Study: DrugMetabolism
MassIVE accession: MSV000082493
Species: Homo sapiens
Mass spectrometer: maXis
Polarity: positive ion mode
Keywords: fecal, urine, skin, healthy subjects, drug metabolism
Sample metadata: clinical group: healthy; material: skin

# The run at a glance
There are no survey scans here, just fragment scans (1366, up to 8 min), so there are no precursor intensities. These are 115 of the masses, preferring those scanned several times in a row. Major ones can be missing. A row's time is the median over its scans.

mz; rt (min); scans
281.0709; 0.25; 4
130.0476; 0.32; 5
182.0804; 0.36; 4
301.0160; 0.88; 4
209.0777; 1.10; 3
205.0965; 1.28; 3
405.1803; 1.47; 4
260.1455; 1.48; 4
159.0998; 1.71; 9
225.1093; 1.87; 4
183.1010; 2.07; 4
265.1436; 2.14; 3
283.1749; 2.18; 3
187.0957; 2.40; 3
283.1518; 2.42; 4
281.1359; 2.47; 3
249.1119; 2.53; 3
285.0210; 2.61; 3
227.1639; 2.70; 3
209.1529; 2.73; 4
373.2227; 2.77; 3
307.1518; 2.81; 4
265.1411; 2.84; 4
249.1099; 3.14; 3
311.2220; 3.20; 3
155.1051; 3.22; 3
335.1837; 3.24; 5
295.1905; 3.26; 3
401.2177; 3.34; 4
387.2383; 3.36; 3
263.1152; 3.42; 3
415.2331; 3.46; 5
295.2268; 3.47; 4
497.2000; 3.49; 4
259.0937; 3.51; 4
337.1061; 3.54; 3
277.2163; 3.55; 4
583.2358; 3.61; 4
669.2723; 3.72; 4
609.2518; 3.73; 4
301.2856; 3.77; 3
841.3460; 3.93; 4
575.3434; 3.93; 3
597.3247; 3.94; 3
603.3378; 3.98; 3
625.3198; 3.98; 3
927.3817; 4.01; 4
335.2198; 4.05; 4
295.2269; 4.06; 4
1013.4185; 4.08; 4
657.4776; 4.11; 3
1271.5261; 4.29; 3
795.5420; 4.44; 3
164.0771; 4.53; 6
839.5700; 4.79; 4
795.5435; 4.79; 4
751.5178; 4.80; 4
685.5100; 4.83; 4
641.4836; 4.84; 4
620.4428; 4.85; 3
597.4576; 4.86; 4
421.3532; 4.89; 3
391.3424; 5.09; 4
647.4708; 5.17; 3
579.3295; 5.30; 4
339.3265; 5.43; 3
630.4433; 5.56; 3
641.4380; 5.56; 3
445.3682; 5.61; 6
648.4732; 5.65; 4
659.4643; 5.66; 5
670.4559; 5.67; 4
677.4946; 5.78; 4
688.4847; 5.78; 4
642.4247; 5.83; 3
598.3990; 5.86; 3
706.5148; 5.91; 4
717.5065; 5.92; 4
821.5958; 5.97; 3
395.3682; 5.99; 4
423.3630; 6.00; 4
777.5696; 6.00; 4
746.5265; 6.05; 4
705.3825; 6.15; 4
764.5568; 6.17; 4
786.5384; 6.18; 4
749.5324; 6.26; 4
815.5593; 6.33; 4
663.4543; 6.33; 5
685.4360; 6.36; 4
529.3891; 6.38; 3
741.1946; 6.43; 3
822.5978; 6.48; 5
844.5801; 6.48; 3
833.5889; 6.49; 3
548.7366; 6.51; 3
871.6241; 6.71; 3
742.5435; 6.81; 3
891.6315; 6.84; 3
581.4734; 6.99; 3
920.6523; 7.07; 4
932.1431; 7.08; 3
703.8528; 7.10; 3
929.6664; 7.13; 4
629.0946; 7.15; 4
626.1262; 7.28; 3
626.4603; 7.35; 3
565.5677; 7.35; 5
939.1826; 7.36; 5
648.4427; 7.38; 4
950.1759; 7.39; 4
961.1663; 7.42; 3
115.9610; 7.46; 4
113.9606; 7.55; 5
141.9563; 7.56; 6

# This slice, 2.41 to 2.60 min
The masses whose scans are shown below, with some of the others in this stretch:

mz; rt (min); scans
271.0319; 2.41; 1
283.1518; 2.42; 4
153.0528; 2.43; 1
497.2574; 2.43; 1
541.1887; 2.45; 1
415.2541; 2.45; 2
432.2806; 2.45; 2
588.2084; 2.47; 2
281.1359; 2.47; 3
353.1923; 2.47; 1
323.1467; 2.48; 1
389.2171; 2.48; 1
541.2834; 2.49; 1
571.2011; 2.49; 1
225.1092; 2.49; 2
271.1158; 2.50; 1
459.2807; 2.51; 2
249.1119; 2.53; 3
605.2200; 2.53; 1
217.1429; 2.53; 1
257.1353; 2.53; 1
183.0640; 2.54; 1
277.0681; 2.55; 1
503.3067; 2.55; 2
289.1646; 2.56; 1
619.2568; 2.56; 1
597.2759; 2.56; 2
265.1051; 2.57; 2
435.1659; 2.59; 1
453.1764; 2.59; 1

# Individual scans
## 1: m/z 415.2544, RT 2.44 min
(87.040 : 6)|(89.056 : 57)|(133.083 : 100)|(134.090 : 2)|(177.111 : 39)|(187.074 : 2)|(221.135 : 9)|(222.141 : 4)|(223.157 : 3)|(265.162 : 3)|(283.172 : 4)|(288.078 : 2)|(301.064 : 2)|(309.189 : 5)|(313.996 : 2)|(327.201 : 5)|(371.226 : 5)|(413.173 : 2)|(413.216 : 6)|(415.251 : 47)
The ion is C18H39O10+. This scan alone may not settle the call. Much of the strong signal is not assigned to this ion.

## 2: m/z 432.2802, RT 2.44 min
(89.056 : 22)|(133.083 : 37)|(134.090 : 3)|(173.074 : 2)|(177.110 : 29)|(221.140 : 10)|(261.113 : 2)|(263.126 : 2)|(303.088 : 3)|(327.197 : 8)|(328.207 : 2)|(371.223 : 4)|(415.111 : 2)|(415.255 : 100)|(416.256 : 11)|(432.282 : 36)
[M+NH4]+ of C18H38O10, probably Nonaethylene glycol, OCCOCCOCCOCCOCCOCCOCCOCCOCCO. Estimated probability 0.85.
Fragment ions:
  m/z 432.282 C18H42NO10+ precursor
  m/z 415.255 C18H39O10+ (loss of NH3)
  m/z 327.197 C14H31O8+ (piece *OCCOCCOCCOCCOCCOCCOCCO)
  m/z 177.110 C8H17O4+ (piece *CCOCCOCCOCCO)
Chance of each structure for C18H38O10 [M+NH4]+:
  Nonaethylene glycol, OCCOCCOCCOCCOCCOCCOCCOCCOCCO (85%)
  none of these (15%)

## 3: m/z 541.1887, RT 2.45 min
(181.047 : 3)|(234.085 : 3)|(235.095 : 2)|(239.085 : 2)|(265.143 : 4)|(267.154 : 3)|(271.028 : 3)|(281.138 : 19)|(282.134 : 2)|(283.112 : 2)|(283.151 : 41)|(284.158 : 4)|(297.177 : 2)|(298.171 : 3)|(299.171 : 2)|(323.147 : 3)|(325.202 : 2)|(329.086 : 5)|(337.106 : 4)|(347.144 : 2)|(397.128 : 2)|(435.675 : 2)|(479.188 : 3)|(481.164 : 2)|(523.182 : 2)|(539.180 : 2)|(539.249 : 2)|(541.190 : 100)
Ion C23H34NaO13+, likely [M+Na]+ of C23H34O13; structure open. This ion alone may not settle the call. Estimated probability 0.85.
Fragment ions:
  m/z 541.190 C23H34NaO13+ precursor
  m/z 481.164 C21H30NaO11+ (loss of C2H4O2)
  m/z 479.188 C22H32NaO10+ (loss of CH2O3)
  m/z 325.202 C18H29O5+
  m/z 299.171 C12H27O8+
  m/z 267.154 C13H24NaO4+
  m/z 265.143 C15H21O4+
  m/z 239.085 C19H11+
  m/z 181.047 C7H10NaO4+

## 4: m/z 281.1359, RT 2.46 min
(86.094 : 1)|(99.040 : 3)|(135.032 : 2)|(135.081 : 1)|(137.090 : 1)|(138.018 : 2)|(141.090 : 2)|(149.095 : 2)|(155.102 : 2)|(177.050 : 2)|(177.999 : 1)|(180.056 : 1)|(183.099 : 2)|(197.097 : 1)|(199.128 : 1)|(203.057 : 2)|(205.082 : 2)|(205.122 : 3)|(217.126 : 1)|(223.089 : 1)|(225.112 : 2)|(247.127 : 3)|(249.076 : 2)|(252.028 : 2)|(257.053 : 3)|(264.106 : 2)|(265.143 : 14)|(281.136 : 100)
Tentative composition C15H21O5+. This scan alone may not settle the call.

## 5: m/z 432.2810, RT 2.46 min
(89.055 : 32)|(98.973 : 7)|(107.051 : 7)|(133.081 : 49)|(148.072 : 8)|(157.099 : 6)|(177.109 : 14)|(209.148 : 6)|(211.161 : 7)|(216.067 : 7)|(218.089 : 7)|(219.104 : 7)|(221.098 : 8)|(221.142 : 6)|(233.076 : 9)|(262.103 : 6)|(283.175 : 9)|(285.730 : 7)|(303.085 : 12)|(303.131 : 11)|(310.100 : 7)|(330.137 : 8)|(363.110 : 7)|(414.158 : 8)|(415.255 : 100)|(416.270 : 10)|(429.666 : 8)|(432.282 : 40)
The ion is C18H42NO10+. This ion alone may not settle the call.

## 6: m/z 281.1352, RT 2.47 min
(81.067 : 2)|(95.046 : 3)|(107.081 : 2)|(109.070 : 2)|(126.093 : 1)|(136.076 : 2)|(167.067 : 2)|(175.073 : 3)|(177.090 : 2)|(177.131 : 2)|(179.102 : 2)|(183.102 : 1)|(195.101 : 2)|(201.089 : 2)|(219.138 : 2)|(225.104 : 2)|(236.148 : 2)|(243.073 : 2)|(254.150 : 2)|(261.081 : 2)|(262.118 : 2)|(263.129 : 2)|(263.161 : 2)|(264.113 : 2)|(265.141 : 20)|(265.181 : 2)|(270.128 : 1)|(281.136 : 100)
Tentative composition C15H21O5+. This scan alone may not settle the call.

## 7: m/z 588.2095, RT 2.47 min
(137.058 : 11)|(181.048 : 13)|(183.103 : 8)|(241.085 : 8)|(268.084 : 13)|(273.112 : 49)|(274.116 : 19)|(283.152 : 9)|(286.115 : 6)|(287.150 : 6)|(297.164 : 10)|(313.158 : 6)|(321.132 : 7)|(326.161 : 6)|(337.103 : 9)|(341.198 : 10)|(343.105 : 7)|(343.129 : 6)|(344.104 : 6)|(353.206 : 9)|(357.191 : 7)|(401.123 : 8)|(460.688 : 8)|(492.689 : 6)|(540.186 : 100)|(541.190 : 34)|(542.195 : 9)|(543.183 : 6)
Candidate ion formulas, none certain: C29H34NO12+ 0.17. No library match.

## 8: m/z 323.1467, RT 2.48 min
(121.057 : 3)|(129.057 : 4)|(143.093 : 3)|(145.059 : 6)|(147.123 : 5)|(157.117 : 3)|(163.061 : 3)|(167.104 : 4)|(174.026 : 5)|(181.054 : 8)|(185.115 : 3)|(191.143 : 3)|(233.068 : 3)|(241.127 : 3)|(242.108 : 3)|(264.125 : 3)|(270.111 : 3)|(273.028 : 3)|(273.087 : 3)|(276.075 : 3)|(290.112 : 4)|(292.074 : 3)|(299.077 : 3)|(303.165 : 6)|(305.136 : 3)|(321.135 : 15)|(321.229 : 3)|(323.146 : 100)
Tentative composition C15H24NaO6+. The call may need more than this one scan.

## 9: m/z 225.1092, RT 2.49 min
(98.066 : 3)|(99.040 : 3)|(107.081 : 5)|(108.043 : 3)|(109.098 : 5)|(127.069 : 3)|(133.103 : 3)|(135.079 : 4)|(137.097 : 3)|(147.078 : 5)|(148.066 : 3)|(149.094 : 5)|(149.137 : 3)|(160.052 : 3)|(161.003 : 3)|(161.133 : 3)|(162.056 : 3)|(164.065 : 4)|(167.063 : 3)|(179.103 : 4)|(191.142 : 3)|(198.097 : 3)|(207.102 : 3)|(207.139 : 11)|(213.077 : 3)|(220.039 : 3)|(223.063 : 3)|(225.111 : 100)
Neutral losses: HCN to 198.097, CH2O2 to 179.103. Low-mass fragments fit 149.137 C5H17N4O+. Formula: undetermined. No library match.

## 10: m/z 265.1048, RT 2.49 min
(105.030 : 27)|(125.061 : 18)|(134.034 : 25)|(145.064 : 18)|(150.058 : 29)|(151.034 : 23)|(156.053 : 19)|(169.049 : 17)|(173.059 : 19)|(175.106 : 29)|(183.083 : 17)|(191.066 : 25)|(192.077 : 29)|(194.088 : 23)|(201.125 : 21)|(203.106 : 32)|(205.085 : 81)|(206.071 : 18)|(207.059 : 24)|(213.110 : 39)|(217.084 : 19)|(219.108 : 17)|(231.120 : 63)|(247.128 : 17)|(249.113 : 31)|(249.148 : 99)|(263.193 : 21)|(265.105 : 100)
The ion is C14H17O5+. This scan alone may not settle the call.

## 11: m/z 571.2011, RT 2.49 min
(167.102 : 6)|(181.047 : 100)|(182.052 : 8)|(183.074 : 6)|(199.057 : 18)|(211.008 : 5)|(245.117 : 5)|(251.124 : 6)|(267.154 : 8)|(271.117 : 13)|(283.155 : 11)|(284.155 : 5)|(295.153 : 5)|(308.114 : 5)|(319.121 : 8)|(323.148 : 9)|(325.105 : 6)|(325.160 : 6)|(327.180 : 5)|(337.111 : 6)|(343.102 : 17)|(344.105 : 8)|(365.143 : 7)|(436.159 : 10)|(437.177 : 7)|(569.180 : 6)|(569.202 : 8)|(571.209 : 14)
Ion C26H35O14+, likely [M+H]+ of C26H34O14; structure open. This scan alone may not settle the call. Estimated probability 0.91.
Fragment ions:
  m/z 437.177 C22H29O9+ (loss of C4H6O5)
  m/z 365.143 C15H25O10+
  m/z 343.102 C15H19O9+
  m/z 337.111 C13H21O10+
  m/z 327.180 C17H27O6+
  m/z 323.148 C17H23O6+
  m/z 319.121 C10H23O11+
  m/z 295.153 C16H23O5+
  m/z 283.155 C15H23O5+
  m/z 271.117 C13H19O6+
  m/z 245.117 C15H17O3+
  m/z 211.008 C5H7O9+
  m/z 181.047 C9H9O4+

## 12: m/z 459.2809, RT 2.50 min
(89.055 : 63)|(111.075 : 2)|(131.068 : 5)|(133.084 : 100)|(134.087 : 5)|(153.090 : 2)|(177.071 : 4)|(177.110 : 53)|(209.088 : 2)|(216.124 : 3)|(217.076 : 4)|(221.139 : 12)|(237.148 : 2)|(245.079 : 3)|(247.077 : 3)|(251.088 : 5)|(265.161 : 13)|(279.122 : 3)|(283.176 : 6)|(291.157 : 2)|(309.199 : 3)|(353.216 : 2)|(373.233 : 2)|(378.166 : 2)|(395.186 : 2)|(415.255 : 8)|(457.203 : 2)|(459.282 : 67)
[M+H]+ of C20H42O11; best candidate, uncertain: decaethylene glycol, OCCOCCOCCOCCOCCOCCOCCOCCOCCOCCO. Estimated probability 0.62.
Fragment ions:
  m/z 459.282 C20H43O11+ precursor
  m/z 415.255 C18H39O10+ (loss of C2H4O)
  m/z 283.176 C12H27O7+ (loss of C8H16O4)
  m/z 265.161 C12H25O6+ (loss of C8H18O5)
  m/z 251.088 C13H15O5+
  m/z 221.139 C10H21O5+
  m/z 177.110 C8H17O4+
  m/z 133.084 C6H13O3+
Chance of each structure for C20H42O11 [M+H]+:
  decaethylene glycol, OCCOCCOCCOCCOCCOCCOCCOCCOCCOCCO (62%)
  none of these (38%)

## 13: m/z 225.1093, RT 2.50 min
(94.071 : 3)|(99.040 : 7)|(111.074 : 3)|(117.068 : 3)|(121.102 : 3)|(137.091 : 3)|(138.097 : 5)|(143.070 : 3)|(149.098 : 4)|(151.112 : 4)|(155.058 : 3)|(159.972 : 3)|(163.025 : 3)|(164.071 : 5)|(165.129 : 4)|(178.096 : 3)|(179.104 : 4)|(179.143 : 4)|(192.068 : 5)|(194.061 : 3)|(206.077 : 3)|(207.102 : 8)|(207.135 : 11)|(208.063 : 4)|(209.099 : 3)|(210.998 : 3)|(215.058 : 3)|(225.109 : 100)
The ion is C10H18NaO4+. This ion alone may not settle the call.

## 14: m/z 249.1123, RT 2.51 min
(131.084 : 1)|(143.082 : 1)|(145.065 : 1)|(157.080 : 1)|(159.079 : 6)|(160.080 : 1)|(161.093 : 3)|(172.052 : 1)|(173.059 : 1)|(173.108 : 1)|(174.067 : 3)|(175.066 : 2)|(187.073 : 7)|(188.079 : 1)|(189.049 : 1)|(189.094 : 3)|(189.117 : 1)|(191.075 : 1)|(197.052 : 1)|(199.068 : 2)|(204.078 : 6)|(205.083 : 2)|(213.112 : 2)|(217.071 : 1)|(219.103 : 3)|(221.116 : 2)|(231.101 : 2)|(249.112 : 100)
The ion is C14H17O4+.

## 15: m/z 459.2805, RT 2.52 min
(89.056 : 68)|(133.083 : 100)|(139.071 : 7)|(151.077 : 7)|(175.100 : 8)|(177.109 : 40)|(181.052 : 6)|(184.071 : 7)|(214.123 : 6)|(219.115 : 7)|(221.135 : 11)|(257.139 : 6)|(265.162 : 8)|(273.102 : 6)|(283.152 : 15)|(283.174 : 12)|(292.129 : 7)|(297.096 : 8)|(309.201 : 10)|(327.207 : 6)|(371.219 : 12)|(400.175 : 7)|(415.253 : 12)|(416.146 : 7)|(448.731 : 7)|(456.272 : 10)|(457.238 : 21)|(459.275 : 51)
The ion is C20H43O11+. Much of the strong signal is not assigned to this ion.

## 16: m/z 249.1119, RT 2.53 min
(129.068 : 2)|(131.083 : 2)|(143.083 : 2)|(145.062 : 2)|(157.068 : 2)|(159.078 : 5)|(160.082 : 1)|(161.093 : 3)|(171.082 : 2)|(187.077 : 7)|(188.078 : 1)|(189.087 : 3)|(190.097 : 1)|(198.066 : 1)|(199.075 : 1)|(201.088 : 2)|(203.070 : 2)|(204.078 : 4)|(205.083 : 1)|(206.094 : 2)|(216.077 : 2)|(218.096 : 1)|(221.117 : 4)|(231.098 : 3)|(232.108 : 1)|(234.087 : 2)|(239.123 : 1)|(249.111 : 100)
The ion is C14H17O4+. This scan alone may not settle the call.

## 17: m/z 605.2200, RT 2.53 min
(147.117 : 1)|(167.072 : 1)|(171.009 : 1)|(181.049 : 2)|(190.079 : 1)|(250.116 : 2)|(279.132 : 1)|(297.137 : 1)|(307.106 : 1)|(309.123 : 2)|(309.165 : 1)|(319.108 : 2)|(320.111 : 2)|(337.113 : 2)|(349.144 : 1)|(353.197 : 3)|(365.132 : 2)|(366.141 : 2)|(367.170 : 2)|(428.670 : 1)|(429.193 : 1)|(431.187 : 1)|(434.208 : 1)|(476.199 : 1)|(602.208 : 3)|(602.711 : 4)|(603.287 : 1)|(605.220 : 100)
Tentative composition C28H38NaO13+. This scan alone may not settle the call. Estimated probability 0.87.
Fragment ions:
  m/z 605.220 C28H38NaO13+ precursor
  m/z 365.132 C20H22NaO5+
  m/z 353.197 C19H29O6+
  m/z 337.113 C13H21O10+
  m/z 279.132 C17H20NaO2+
  m/z 181.049 C9H9O4+
  m/z 147.117 C11H15+

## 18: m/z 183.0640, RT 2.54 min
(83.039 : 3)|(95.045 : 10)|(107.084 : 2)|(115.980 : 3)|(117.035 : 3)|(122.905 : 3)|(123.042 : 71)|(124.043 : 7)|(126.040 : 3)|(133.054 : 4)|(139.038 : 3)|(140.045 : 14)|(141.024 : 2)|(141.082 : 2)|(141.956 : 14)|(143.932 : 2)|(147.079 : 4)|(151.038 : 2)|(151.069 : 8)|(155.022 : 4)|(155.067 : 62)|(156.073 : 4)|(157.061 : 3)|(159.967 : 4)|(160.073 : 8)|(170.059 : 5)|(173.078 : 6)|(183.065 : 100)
Tentative composition C9H11O4+. This scan alone may not settle the call.

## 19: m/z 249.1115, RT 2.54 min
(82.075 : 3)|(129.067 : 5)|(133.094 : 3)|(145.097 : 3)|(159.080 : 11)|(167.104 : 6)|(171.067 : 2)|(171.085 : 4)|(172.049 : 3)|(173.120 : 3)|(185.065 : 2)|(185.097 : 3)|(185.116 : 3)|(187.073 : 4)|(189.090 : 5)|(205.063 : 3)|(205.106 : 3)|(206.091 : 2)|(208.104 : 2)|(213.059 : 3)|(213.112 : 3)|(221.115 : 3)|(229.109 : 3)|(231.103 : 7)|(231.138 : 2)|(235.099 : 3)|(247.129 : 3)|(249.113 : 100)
Tentative composition C14H17O4+.

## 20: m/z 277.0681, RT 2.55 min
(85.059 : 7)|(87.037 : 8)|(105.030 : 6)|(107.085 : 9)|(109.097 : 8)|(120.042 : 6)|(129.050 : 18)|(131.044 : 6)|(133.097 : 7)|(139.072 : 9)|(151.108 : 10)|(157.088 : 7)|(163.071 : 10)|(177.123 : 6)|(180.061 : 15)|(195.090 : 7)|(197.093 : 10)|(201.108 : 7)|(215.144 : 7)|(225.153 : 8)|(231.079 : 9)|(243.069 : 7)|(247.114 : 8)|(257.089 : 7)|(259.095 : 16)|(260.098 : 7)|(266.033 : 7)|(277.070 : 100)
Low-mass fragments fit 107.085 C8H11+. Formula: undetermined. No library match.

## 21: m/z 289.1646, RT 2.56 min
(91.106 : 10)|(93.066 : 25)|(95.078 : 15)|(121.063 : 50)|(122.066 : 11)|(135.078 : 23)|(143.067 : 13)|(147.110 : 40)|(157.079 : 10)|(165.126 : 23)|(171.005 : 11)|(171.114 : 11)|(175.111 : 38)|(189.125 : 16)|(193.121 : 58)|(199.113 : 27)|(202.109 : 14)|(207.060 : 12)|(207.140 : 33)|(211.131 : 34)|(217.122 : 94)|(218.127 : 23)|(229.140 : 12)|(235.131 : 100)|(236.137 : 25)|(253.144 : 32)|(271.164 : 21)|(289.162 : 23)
Tentative composition C14H25O6+. This scan alone may not settle the call. Estimated probability 0.78.
Fragment ions:
  m/z 289.162 C14H25O6+ precursor
  m/z 253.144 C14H21O4+ (loss of 2 H2O)
  m/z 235.131 C14H19O3+ (loss of 3 H2O)
  m/z 229.140 C12H21O4+ (loss of C2H4O2)
  m/z 217.122 C14H17O2+
  m/z 211.131 C12H19O3+ (loss of C2H6O3)
  m/z 193.121 C12H17O2+
  m/z 189.125 C13H17O+
  m/z 175.111 C12H15O+
  m/z 171.114 C13H15+
  m/z 165.126 C11H17O+ (loss of C3H8O5)
  m/z 121.063 C8H9O+

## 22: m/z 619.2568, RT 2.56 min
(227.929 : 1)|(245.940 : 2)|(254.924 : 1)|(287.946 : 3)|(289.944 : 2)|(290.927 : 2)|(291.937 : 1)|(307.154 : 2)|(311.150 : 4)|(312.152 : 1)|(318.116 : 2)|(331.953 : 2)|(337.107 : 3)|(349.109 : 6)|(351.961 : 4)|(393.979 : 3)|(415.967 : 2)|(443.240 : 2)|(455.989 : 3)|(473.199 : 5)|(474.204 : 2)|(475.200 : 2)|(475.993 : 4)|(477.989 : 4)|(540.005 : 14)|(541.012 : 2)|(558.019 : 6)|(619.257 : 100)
Tentative composition C26H44NaO15+.

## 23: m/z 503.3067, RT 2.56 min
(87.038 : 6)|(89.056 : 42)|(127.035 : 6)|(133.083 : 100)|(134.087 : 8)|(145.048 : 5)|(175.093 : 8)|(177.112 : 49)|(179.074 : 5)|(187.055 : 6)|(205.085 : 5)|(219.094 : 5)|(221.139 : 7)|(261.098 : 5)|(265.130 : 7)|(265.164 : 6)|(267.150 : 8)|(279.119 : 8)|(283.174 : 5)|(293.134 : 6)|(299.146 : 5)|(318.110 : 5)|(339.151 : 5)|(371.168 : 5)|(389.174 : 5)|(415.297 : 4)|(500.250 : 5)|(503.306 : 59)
The ion is C22H47O12+. Much of the strong signal is not assigned to this ion.

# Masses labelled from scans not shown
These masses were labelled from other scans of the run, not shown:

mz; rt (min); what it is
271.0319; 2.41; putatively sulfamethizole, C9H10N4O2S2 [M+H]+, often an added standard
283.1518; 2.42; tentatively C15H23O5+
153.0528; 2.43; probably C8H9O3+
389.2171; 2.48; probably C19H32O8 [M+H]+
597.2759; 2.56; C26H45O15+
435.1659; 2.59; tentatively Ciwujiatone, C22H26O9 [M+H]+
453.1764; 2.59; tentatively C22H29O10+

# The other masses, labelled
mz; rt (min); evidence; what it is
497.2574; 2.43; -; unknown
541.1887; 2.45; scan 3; probably C23H34O13 [M+Na]+
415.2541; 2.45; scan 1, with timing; probably [M+H]+ of the molecule that gives 432.2806 (likely Nonaethylene glycol), usually a lab contaminant
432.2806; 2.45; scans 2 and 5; likely Nonaethylene glycol, C18H38O10 [M+NH4]+, usually a lab contaminant
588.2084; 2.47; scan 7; unknown
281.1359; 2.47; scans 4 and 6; tentatively C15H21O5+
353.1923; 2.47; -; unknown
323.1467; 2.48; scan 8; tentatively C15H24NaO6+
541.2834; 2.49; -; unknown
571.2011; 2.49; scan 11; probably C26H34O14 [M+H]+
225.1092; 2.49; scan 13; probably C10H18NaO4+
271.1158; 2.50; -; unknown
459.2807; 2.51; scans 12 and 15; tentatively decaethylene glycol, C20H42O11 [M+H]+, usually a lab contaminant
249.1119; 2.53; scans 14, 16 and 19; probably C14H17O4+
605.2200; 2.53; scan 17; tentatively C28H38NaO13+
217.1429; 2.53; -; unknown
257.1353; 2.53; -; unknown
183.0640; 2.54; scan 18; tentatively C9H11O4+
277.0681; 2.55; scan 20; unknown
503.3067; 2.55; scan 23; probably C22H47O12+ (the spectrum may be mixed), in a PEG-type series, so probably a contaminant
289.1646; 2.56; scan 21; tentatively C14H25O6+
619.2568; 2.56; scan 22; tentatively C26H44NaO15+
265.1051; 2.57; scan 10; probably C14H17O5+

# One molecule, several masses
- At 2.45 min, 2 masses probably come from one molecule, likely Nonaethylene glycol (C18H38O10), usually a lab contaminant: 432.2806 [M+NH4]+ and 415.2541 [M+H]+.